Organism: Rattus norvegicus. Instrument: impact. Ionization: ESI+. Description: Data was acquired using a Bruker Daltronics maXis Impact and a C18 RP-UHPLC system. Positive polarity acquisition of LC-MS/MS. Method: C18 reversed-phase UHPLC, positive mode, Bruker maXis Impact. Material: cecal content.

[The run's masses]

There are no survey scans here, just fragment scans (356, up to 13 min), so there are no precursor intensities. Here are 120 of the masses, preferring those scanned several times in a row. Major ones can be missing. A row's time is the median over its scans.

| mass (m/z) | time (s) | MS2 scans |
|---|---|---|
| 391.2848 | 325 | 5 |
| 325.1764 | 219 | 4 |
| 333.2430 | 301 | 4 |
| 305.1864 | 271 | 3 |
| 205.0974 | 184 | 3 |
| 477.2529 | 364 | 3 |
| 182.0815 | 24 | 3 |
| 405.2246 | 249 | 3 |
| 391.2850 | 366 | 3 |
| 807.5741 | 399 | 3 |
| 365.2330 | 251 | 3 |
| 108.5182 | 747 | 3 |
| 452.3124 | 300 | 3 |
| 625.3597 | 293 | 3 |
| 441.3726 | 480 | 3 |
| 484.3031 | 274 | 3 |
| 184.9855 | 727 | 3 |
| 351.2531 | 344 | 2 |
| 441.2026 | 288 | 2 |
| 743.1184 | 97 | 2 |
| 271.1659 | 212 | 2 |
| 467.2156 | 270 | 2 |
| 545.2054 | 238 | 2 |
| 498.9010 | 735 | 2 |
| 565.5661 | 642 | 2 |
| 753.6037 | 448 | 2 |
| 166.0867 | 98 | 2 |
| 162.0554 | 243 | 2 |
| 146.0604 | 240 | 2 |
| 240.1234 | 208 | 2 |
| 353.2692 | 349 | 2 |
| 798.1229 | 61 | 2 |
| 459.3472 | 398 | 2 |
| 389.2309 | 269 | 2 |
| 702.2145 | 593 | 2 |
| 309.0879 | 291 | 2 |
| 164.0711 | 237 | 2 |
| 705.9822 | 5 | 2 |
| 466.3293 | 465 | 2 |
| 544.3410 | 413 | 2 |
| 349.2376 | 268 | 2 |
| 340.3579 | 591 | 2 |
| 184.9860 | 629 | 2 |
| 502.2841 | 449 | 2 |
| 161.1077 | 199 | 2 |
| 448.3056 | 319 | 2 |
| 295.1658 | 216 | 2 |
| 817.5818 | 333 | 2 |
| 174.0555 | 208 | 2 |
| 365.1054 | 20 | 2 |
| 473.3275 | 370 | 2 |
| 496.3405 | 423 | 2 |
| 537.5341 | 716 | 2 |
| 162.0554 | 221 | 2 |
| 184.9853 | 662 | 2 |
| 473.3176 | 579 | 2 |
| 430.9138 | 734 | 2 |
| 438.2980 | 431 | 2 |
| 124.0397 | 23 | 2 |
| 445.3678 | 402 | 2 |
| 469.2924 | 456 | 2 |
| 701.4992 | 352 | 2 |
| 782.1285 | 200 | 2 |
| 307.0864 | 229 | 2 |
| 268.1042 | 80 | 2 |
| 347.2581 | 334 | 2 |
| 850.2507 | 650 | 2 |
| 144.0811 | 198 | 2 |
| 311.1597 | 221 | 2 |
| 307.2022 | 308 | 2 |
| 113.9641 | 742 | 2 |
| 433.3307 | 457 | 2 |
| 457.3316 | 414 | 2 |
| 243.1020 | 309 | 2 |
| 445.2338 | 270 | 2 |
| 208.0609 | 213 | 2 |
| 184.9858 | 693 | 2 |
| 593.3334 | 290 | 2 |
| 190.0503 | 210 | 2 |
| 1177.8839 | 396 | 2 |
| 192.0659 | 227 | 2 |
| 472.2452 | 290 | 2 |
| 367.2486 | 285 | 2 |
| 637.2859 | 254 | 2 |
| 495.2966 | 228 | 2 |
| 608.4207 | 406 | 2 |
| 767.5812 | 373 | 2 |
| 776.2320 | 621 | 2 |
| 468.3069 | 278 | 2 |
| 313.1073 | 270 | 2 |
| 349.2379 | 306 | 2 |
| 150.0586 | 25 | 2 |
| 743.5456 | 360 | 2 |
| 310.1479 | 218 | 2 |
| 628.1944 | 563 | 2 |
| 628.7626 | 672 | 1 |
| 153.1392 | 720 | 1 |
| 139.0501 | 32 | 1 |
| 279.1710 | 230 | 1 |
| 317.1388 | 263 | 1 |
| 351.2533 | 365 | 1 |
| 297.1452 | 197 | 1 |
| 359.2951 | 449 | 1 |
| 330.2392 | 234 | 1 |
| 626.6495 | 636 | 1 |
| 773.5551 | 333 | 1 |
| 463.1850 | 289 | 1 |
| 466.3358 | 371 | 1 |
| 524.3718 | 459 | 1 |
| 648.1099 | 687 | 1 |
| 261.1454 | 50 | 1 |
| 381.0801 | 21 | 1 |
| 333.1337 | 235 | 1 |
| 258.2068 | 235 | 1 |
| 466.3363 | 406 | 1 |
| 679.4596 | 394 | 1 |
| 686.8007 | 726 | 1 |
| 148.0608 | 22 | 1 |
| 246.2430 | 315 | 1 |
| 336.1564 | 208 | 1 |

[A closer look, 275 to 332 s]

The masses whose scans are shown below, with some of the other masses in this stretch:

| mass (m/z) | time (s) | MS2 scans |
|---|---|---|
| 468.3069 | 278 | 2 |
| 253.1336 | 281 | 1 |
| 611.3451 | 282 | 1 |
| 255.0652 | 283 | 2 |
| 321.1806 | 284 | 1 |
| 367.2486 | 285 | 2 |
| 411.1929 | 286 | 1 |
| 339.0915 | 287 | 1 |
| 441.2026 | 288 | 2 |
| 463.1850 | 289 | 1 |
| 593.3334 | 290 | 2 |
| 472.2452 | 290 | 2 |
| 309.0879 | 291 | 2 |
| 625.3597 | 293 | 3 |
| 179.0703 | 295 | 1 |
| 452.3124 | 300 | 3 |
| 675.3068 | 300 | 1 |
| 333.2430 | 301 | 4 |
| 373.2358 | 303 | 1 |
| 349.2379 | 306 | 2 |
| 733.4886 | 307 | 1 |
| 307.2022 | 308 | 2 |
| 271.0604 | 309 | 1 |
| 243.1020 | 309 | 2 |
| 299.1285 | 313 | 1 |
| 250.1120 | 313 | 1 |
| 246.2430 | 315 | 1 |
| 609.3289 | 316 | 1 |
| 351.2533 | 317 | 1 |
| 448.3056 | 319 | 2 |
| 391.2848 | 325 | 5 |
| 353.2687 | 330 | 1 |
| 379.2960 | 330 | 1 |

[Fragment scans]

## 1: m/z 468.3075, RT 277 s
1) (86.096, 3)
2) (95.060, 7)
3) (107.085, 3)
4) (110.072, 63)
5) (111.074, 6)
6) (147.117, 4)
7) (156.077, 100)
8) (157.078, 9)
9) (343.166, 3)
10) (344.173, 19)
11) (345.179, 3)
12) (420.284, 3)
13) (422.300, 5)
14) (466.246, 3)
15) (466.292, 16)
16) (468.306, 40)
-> Ion C24H42N3O6+, likely [M+H]+ of C24H41N3O6; structure open. This scan alone may not settle the call.
Peaks: 468.306: C24H42N3O6+ precursor; 156.077: C6H10N3O2+; 147.117: C11H15+; 110.072: C5H8N3+; 95.060: C5H7N2+
Ranked candidates for C24H41N3O6 [M+H]+: CCCCCCCCC1OOC(CCCCCCCC(=O)NC(Cc2cnc[nH]2)C(=O)O)O1 (in silico) 0.14; not listed 0.86

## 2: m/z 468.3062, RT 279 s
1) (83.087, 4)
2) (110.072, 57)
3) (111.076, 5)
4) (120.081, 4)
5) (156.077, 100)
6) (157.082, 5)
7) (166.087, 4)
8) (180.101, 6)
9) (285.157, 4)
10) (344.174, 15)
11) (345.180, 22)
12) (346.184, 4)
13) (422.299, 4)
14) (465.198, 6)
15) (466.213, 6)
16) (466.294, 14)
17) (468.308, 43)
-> Best ion formula, uncertain: C24H42N3O6+. This scan alone may not settle the call.
Peaks: 468.308: C24H42N3O6+ precursor; 180.101: C10H14NO2+; 156.077: C6H10N3O2+; 110.072: C5H8N3+
Ranked candidates for C24H41N3O6 [M+H]+: CCCCCCCCC1OOC(CCCCCCCC(=O)NC(Cc2cnc[nH]2)C(=O)O)O1 (in silico) 0.14; not listed 0.86

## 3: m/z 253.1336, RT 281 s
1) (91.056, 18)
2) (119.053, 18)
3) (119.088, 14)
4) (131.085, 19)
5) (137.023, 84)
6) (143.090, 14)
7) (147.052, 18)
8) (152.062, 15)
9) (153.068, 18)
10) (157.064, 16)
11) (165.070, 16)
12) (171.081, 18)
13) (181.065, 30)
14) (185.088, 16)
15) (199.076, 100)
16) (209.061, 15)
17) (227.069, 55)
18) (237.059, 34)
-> By mass alone: 131.085 C10H11+.

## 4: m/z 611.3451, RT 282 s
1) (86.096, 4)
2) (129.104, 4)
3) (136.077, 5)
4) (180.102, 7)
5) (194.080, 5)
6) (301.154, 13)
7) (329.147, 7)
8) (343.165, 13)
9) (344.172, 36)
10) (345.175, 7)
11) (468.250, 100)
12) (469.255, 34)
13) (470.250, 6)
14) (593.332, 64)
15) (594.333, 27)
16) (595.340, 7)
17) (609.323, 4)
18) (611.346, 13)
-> Ion C33H47N4O7+, likely [M+H]+ of C33H46N4O7; structure open.
Peaks: 611.346: C33H47N4O7+ precursor; 593.332: C33H45N4O6+ (loss of H2O); 468.250: C26H34N3O5+; 344.172: C16H26NO7+; 343.165: C19H23N2O4+; 329.147: C13H21N4O6+; 301.154: C14H23NO6+•; 180.102: C10H14NO2+; 136.077: C8H10NO+
Ranked candidates for C33H46N4O7 [M+H]+: CCC1C(C=C2NC(Cc3[nH]c(CC4NC(=O)C(C(C)O)=C4C)c(C)c3CCC(=O)O)=C(CCC(=O)O)C2C)NC(=O)C1C 0.06; CC=C1C(O)NC(Cc2[nH]c(C=c3[nH]c(=C(O)C4NC(=O)C(C)C4CC)c(C)c3CCC(=O)O)c(CCC(=O)O)c2C)C1C 0.06; not listed 0.88

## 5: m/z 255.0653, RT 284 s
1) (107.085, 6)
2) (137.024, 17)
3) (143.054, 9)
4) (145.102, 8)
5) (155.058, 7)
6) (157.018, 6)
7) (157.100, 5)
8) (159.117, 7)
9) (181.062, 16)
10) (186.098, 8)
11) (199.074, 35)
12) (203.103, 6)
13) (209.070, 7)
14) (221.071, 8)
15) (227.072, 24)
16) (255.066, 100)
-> Ion C15H11O4+, likely [M+H]+ of C15H10O4; structure open.

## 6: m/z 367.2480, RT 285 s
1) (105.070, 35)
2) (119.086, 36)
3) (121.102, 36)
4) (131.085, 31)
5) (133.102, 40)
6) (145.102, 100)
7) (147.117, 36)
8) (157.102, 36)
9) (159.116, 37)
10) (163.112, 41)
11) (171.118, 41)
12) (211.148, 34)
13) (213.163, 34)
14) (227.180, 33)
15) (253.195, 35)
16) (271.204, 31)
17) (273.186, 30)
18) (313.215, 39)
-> Ion C21H35O5+, likely [M+H]+ of C21H34O5; structure open.
Peaks: 313.215: C21H29O2+ (loss of 3 H2O); 273.186: C18H25O2+; 253.195: C19H25+; 171.118: C13H15+; 163.112: C11H15O+; 159.116: C12H15+; 157.102: C12H13+; 147.117: C11H15+; 145.102: C11H13+; 133.102: C10H13+; 131.085: C10H11+; 121.102: C9H13+; 119.086: C9H11+; 105.070: C8H9+
Ranked candidates for C21H34O5 [M+H]+: CC12CCC(O)CC1CCC1C2C(O)CC2(C)C1CCC2(O)C(=O)CO 0.28; CC(=O)C1C(O)CC2C3CC(O)C4(O)CC(O)CCC4(C)C3CCC21C 0.04; CC(=O)C1(O)C(O)CC2C3CC(O)C4CC(O)CCC4(C)C3CCC21C (in silico) 0.03; not listed 0.65

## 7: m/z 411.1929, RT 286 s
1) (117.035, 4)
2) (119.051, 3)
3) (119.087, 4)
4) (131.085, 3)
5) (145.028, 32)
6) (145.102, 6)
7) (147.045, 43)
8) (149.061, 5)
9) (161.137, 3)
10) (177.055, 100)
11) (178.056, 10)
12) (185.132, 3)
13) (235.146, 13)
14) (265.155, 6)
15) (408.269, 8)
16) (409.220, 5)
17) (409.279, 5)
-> Likely COc1cc(C=CC(=O)NCCCCNC(=O)C=Cc2ccc(O)cc2)ccc1O (C23H26N2O5, [M+H]+).
Peaks: 265.155: C14H21N2O3+; 177.055: C10H9O3+ feruloyl acylium; 149.061: C9H9O2+; 147.045: C9H7O2+ coumaroyl acylium; 145.102: C11H13+; 145.028: C9H5O2+
Ranked candidates for C23H26N2O5 [M+H]+: COc1cc(C=CC(=O)NCCCCNC(=O)C=Cc2ccc(O)cc2)ccc1O 0.76; not listed 0.24

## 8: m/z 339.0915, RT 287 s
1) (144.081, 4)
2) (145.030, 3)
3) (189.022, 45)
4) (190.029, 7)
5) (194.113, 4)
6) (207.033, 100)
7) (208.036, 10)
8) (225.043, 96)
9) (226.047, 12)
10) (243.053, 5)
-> Likely siloxane background ion.

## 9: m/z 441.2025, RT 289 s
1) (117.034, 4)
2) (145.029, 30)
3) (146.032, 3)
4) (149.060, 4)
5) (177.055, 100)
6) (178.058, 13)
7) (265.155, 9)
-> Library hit: Diferuloyl putrescine; C24H28N2O6; [M+H]+; COc1cc(C=CC(=O)NCCCCNC(=O)C=Cc2ccc(O)c(OC)c2)ccc1O.
Peaks: 265.155: C14H21N2O3+; 177.055: C10H9O3+ feruloyl acylium; 149.060: C9H9O2+; 145.029: C9H5O2+; 117.034: C8H5O+

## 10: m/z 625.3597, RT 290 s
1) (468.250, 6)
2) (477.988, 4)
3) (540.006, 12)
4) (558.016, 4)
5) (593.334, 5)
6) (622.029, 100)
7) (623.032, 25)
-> The ion is C34H49N4O7+. This scan alone may not settle the call. Much of the strong signal is not assigned to this ion.

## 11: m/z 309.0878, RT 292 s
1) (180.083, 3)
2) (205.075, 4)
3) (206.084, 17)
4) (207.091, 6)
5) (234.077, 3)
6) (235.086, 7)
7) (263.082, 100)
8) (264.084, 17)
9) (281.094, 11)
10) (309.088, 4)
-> Likely Flazin, O=C(O)c1cc2c([nH]c3ccccc32)c(-c2ccc(CO)o2)n1 (C17H12N2O4, [M+H]+).
Peaks: 309.088: C17H13N2O4+ precursor; 263.082: C16H11N2O2+ (loss of CH2O2); 235.086: C15H11N2O+ (loss of C2H2O3); 206.084: C14H10N2+•
Ranked candidates for C17H12N2O4 [M+H]+: Flazin, O=C(O)c1cc2c([nH]c3ccccc32)c(-c2ccc(CO)o2)n1 0.81; not listed 0.19

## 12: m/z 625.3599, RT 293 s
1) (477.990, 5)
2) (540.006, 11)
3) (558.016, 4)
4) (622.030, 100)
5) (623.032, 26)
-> The ion is C34H49N4O7+. This scan alone may not settle the call. Much of the strong signal is not assigned to this ion.

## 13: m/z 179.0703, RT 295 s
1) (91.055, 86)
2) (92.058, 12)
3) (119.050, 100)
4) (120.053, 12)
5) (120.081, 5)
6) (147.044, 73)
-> Precursor loses CH4O to 147.044, C2H4O2 to 119.050. By mass alone: 91.055 C7H7+. Often a marker: 91.055 (benzyl or tropylium); isomers are possible.

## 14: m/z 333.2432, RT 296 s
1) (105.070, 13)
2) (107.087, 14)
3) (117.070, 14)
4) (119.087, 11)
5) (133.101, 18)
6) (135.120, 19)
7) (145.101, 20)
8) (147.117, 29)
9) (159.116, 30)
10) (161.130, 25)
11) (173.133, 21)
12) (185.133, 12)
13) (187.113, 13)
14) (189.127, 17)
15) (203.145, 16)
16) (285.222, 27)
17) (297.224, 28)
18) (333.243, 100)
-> [M+H]+ of C21H32O3; a weak lead is Alfaxalone, CC(=O)C1CCC2C3CCC4CC(O)CCC4(C)C3C(=O)CC12C or something close to it.
Peaks: 333.243: C21H33O3+ precursor; 285.222: C20H29O+ (loss of CH4O2); 189.127: C13H17O+; 185.133: C14H17+; 173.133: C13H17+; 159.116: C12H15+; 147.117: C11H15+; 145.101: C11H13+; 133.101: C10H13+; 119.087: C9H11+; 117.070: C9H9+; 105.070: C8H9+
Ranked candidates for C21H32O3 [M+H]+: Alfaxalone, CC(=O)C1CCC2C3CCC4CC(O)CCC4(C)C3C(=O)CC12C 0.46; CC(=O)C1CCC2C3CCC4CC(O)CCC4(C)C3C3OC3C12C 0.06; not listed 0.48

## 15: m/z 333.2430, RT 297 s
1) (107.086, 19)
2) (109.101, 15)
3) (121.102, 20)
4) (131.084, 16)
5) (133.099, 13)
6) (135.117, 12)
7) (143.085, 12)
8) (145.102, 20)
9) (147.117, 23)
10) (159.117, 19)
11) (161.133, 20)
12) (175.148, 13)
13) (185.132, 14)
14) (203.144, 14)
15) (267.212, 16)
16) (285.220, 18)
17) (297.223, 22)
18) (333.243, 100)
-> [M+H]+ of C21H32O3; a weak lead is Alfaxalone, CC(=O)C1CCC2C3CCC4CC(O)CCC4(C)C3C(=O)CC12C or something close to it.
Peaks: 333.243: C21H33O3+ precursor; 297.223: C21H29O+ (loss of 2 H2O); 267.212: C20H27+; 203.144: C14H19O+; 175.148: C13H19+; 161.133: C12H17+; 159.117: C12H15+; 147.117: C11H15+; 145.102: C11H13+; 143.085: C11H11+; 135.117: C10H15+; 121.102: C9H13+; 109.101: C8H13+; 107.086: C8H11+
Ranked candidates for C21H32O3 [M+H]+: Alfaxalone, CC(=O)C1CCC2C3CCC4CC(O)CCC4(C)C3C(=O)CC12C 0.47; CC(=O)C1CCC2C3CCC4CC(O)CCC4(C)C3C3OC3C12C 0.06; not listed 0.47

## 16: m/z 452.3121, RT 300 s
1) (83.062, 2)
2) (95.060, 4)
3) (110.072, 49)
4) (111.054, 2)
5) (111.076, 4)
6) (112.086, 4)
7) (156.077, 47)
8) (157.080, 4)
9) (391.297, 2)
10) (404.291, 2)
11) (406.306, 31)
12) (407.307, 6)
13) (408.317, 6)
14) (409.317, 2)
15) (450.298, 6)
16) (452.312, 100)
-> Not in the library, but it fragments like FA 18:2 amide of histidine offset by +34.0055 = +H2O2. That gives C24H41N3O5 ([M+H]+). Suggests two hydroxyls across a double bond. The link is tentative.
Peaks: 452.312: C24H42N3O5+ precursor; 406.306: C23H40N3O3+ (loss of CH2O2); 156.077: C6H10N3O2+; 110.072: C5H8N3+; 95.060: C5H7N2+

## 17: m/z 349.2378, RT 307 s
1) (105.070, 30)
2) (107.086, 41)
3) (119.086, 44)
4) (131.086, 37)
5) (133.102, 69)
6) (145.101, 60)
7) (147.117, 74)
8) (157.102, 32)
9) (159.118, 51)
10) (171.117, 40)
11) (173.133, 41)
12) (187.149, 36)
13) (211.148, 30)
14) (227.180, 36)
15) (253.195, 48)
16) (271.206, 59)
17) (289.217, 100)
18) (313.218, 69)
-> The ion is C21H33O4+. Class: Steroids and steroid derivatives.
Peaks: 313.218: C21H29O2+ (loss of 2 H2O); 289.217: C19H29O2+ (loss of C2H4O2); 271.206: C19H27O+ (loss of C2H6O3); 253.195: C19H25+; 227.180: C17H23+; 187.149: C14H19+; 173.133: C13H17+; 171.117: C13H15+; 159.118: C12H15+; 157.102: C12H13+; 147.117: C11H15+; 145.101: C11H13+; 133.102: C10H13+; 131.086: C10H11+; 119.086: C9H11+; 107.086: C8H11+; 105.070: C8H9+

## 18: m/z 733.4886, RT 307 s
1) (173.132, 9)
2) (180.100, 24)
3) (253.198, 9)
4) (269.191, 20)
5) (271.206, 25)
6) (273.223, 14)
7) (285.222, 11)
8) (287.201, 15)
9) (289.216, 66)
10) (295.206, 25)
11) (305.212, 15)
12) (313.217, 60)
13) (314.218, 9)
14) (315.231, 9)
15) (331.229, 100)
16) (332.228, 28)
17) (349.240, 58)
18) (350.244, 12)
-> The ion is C42H69O10+.
Peaks: 349.240: C21H33O4+; 331.229: C21H31O3+; 315.231: C21H31O2+; 313.217: C21H29O2+; 305.212: C19H29O3+; 295.206: C21H27O+; 289.216: C19H29O2+; 287.201: C19H27O2+; 285.222: C20H29O+; 273.223: C19H29O+; 271.206: C19H27O+; 269.191: C19H25O+; 173.132: C13H17+

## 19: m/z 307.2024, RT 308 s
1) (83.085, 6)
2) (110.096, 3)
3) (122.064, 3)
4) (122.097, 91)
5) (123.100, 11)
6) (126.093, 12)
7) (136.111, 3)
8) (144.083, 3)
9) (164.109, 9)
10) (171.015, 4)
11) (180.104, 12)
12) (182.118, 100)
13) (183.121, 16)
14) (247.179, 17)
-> By mass alone: 122.097 C8H12N+, 83.085 C6H11+. Ranked ion formulas (unconfirmed): C17H27N2O3+, score 0.34.

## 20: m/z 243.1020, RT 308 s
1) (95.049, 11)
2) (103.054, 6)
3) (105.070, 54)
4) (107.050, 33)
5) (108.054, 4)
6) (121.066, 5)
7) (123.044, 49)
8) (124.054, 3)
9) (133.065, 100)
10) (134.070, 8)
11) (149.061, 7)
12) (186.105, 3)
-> Level 2: Equol | C15H14O3 | [M+H]+ | c1(O)ccc(C2COc3cc(O)ccc3C2)cc1.
Peaks: 133.065: C9H9O+; 123.044: C7H7O2+; 107.050: C7H7O+ hydroxybenzyl; 105.070: C8H9+; 103.054: C8H7+; 95.049: C6H7O+

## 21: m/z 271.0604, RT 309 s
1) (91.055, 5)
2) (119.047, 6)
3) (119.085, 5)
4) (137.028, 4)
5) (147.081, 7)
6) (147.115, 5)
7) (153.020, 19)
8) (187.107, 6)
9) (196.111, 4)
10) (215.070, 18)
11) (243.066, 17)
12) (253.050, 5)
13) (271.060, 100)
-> The ion is C15H11O5+.

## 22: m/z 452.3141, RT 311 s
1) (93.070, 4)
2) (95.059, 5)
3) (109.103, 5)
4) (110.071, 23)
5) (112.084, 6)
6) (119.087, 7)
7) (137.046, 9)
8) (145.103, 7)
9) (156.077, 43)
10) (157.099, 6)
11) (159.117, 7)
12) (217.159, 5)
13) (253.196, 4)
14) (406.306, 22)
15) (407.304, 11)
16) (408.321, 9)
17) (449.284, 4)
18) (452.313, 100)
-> Ion C24H42N3O5+, likely [M+H]+ of C24H41N3O5; structure open. This scan alone may not settle the call.
Peaks: 452.313: C24H42N3O5+ precursor; 408.321: C23H42N3O3+ (loss of CO2); 406.306: C23H40N3O3+ (loss of CH2O2); 217.159: C15H21O+; 159.117: C12H15+; 156.077: C6H10N3O2+; 110.071: C5H8N3+; 93.070: C7H9+

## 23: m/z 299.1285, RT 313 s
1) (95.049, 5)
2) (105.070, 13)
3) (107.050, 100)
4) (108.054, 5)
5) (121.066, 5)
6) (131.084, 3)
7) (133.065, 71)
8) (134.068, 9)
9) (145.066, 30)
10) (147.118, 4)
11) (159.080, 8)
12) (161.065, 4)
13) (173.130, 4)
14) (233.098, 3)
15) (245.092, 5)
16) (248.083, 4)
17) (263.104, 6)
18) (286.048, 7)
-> Best ion formula, uncertain: C18H19O4+. This ion alone may not settle the call.
Peaks: 159.080: C11H11O+; 145.066: C10H9O+; 133.065: C9H9O+; 107.050: C7H7O+; 105.070: C8H9+; 95.049: C6H7O+

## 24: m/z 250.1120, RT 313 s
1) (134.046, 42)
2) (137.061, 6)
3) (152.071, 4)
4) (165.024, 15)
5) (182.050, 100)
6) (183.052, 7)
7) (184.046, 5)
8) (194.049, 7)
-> Ion C11H16N5S+, likely [M+H]+ of C11H15N5S; structure open.
Peaks: 194.049: C7H8N5S+ (loss of C4H8); 182.050: C6H8N5S+ (loss of C5H8); 165.024: C6H5N4S+ (loss of C5H11N); 134.046: C5H4N5+
Ranked candidates for C11H15N5S [M+H]+: N-(3-methylbut-2-enyl)-2-methylsulfanyl-7H-purin-6-amine, CSc1nc(NCC=C(C)C)c2[nH]cnc2n1 0.34; not listed 0.66

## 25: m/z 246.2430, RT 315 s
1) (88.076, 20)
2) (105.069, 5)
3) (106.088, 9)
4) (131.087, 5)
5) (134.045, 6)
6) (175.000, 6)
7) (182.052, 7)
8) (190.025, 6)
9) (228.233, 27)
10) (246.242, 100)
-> The ion is C14H32NO2+.
Peaks: 246.242: C14H32NO2+ precursor; 228.233: C14H30NO+ (loss of H2O)

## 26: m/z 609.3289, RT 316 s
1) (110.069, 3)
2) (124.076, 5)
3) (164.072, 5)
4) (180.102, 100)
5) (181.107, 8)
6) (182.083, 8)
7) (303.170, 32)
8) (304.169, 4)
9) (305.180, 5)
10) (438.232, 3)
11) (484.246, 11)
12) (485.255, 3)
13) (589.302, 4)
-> Ion C33H45N4O7+, likely [M+H]+ of C33H44N4O7; structure open. Class: Tetrapyrroles and derivatives.
Peaks: 484.246: C26H34N3O6+; 303.170: C17H23N2O3+; 180.102: C10H14NO2+; 164.072: C9H10NO2+; 124.076: C7H10NO+

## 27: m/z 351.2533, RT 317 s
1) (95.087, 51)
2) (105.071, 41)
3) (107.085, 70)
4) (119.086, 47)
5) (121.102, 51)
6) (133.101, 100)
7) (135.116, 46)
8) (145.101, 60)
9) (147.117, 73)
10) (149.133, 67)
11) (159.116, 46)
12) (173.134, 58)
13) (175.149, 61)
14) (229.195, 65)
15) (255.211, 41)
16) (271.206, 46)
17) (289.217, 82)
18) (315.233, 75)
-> Ion C21H35O4+, likely [M+H]+ of C21H34O4; structure open.
Peaks: 315.233: C21H31O2+ (loss of 2 H2O); 289.217: C19H29O2+ (loss of C2H6O2); 271.206: C19H27O+; 255.211: C19H27+; 229.195: C17H25+; 175.149: C13H19+; 173.134: C13H17+; 159.116: C12H15+; 149.133: C11H17+; 147.117: C11H15+; 145.101: C11H13+; 135.116: C10H15+; 133.101: C10H13+; 121.102: C9H13+; 119.086: C9H11+; 107.085: C8H11+; 105.071: C8H9+
Ranked candidates for C21H34O4 [M+H]+: Pregnanetriolone, CC(O)C1(O)CCC2C3CCC4CC(O)CCC4(C)C3C(=O)CC21C 0.06; Tetrahydrocorticosterone, CC12CC(O)C3C(CCC4CC(O)CCC43C)C1CCC2C(=O)CO 0.06; Tetrahydrodeoxycortisol, CC12CCC(O)CC1CCC1C2CCC2(C)C1CCC2(O)C(=O)CO 0.05; CC12CCC(O)CC1CCC1C2CCC2(C)C1CCC2(O)CC(=O)O 0.05; not listed 0.78

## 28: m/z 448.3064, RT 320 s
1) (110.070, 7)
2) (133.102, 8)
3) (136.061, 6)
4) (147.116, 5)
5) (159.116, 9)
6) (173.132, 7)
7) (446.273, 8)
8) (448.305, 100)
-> The ion is C26H42NO5+.

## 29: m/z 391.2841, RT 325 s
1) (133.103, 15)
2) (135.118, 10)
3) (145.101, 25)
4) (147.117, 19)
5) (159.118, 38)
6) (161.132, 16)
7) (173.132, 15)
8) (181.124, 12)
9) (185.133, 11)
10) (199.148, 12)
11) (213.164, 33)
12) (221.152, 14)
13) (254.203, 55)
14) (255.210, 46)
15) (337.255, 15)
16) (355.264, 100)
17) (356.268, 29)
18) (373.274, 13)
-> The ion is C24H39O4+. Class: Steroids and steroid derivatives.
Peaks: 373.274: C24H37O3+ (loss of H2O); 355.264: C24H35O2+ (loss of 2 H2O); 255.210: C19H27+; 254.203: C19H26+•; 213.164: C16H21+; 199.148: C15H19+; 185.133: C14H17+; 181.124: C11H17O2+; 173.132: C13H17+; 161.132: C12H17+; 159.118: C12H15+; 147.117: C11H15+; 145.101: C11H13+; 135.118: C10H15+

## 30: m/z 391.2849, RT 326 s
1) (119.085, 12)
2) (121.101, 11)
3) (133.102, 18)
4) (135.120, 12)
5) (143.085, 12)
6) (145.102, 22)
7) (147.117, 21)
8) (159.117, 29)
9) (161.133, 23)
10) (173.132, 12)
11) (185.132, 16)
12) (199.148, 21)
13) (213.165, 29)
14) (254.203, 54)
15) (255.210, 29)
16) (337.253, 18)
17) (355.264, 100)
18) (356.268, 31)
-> Ion C24H39O4+, likely [M+H]+ of C24H38O4; structure open. Class: Steroids and steroid derivatives.
Peaks: 355.264: C24H35O2+ (loss of 2 H2O); 337.253: C24H33O+ (loss of 3 H2O); 255.210: C19H27+; 254.203: C19H26+•; 213.165: C16H21+; 199.148: C15H19+; 185.132: C14H17+; 173.132: C13H17+; 161.133: C12H17+; 159.117: C12H15+; 147.117: C11H15+; 145.102: C11H13+; 133.102: C10H13+; 121.101: C9H13+; 119.085: C9H11+
Ranked candidates for C24H38O4 [M+H]+: 3beta,6beta-Dihydroxychol-4-en-24-oic Acid, CC(CCC(=O)O)C1CCC2C3CC(O)C4=CC(O)CCC4(C)C3CCC12C 0.06; 3beta,7beta-Dihydroxychol-5-en-24-oic Acid, CC(CCC(=O)O)C1CCC2C3C(O)C=C4CC(O)CCC4(C)C3CCC12C 0.06; not listed 0.88

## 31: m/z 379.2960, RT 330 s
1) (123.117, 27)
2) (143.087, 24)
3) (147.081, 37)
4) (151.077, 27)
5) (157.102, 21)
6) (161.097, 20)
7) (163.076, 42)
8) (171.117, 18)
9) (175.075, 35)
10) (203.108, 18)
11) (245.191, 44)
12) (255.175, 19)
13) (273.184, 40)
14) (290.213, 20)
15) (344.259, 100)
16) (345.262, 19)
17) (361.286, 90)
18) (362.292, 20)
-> Best ion formula, uncertain: C22H39N2O3+.
Peaks: 361.286: C22H37N2O2+ (loss of H2O); 344.259: C22H34NO2+ (loss of H2O + NH3); 290.213: C18H28NO2+ (loss of C4H11NO); 245.191: C17H25O+; 175.075: C11H11O2+; 171.117: C13H15+; 163.076: C10H11O2+; 161.097: C11H13O+; 157.102: C12H13+; 147.081: C10H11O+; 143.087: C11H11+; 123.117: C9H15+

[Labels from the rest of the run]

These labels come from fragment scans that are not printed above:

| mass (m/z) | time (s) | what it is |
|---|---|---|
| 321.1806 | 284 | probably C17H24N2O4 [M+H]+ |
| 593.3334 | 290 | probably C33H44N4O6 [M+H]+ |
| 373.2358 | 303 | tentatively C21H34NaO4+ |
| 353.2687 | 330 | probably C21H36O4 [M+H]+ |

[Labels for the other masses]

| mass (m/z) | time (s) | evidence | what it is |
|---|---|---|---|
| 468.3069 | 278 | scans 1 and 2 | probably C24H41N3O6 [M+H]+ |
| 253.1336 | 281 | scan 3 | unknown |
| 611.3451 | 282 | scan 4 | probably C33H46N4O7 [M+H]+ |
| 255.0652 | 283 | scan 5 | probably C15H10O4 [M+H]+ |
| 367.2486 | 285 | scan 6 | probably C21H34O5 [M+H]+ |
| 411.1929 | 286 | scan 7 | likely COc1cc(C=CC(=O)NCCCCNC(=O)C=Cc2ccc(O)cc2)ccc1O, C23H26N2O5 [M+H]+ |
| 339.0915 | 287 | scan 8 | probably a siloxane background ion |
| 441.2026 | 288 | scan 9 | putatively Diferuloyl putrescine, C24H28N2O6 [M+H]+ |
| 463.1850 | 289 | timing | probably [M+Na]+ of the molecule that gives 441.2026 (putatively Diferuloyl putrescine) |
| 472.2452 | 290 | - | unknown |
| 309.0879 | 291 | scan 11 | likely Flazin, C17H12N2O4 [M+H]+ |
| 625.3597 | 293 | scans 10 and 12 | probably C34H49N4O7+ (the spectrum may be mixed) |
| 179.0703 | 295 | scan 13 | unknown |
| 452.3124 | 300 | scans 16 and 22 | probably C24H41N3O5 [M+H]+ |
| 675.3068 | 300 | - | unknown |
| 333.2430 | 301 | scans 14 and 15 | tentatively Alfaxalone or an isomer, C21H32O3 [M+H]+ |
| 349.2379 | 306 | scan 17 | C21H33O4+ |
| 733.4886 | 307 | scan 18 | C42H69O10+ |
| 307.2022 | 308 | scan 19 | unknown |
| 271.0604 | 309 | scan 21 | probably C15H11O5+ |
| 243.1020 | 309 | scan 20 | putatively Equol, C15H14O3 [M+H]+ |
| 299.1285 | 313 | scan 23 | tentatively C18H19O4+ |
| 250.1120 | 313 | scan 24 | probably C11H15N5S [M+H]+ |
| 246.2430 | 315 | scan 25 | C14H32NO2+ |
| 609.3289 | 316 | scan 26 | probably C33H44N4O7 [M+H]+ |
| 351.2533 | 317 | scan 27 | probably C21H34O4 [M+H]+ |
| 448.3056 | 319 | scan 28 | probably C26H42NO5+ |
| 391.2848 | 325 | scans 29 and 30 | probably C24H38O4 [M+H]+ |
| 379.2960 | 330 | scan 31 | tentatively C22H39N2O3+ |

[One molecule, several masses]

- At 288 s, 2 masses probably come from one molecule, putatively Diferuloyl putrescine (C24H28N2O6): 441.2026 [M+H]+ and 463.1850 [M+Na]+.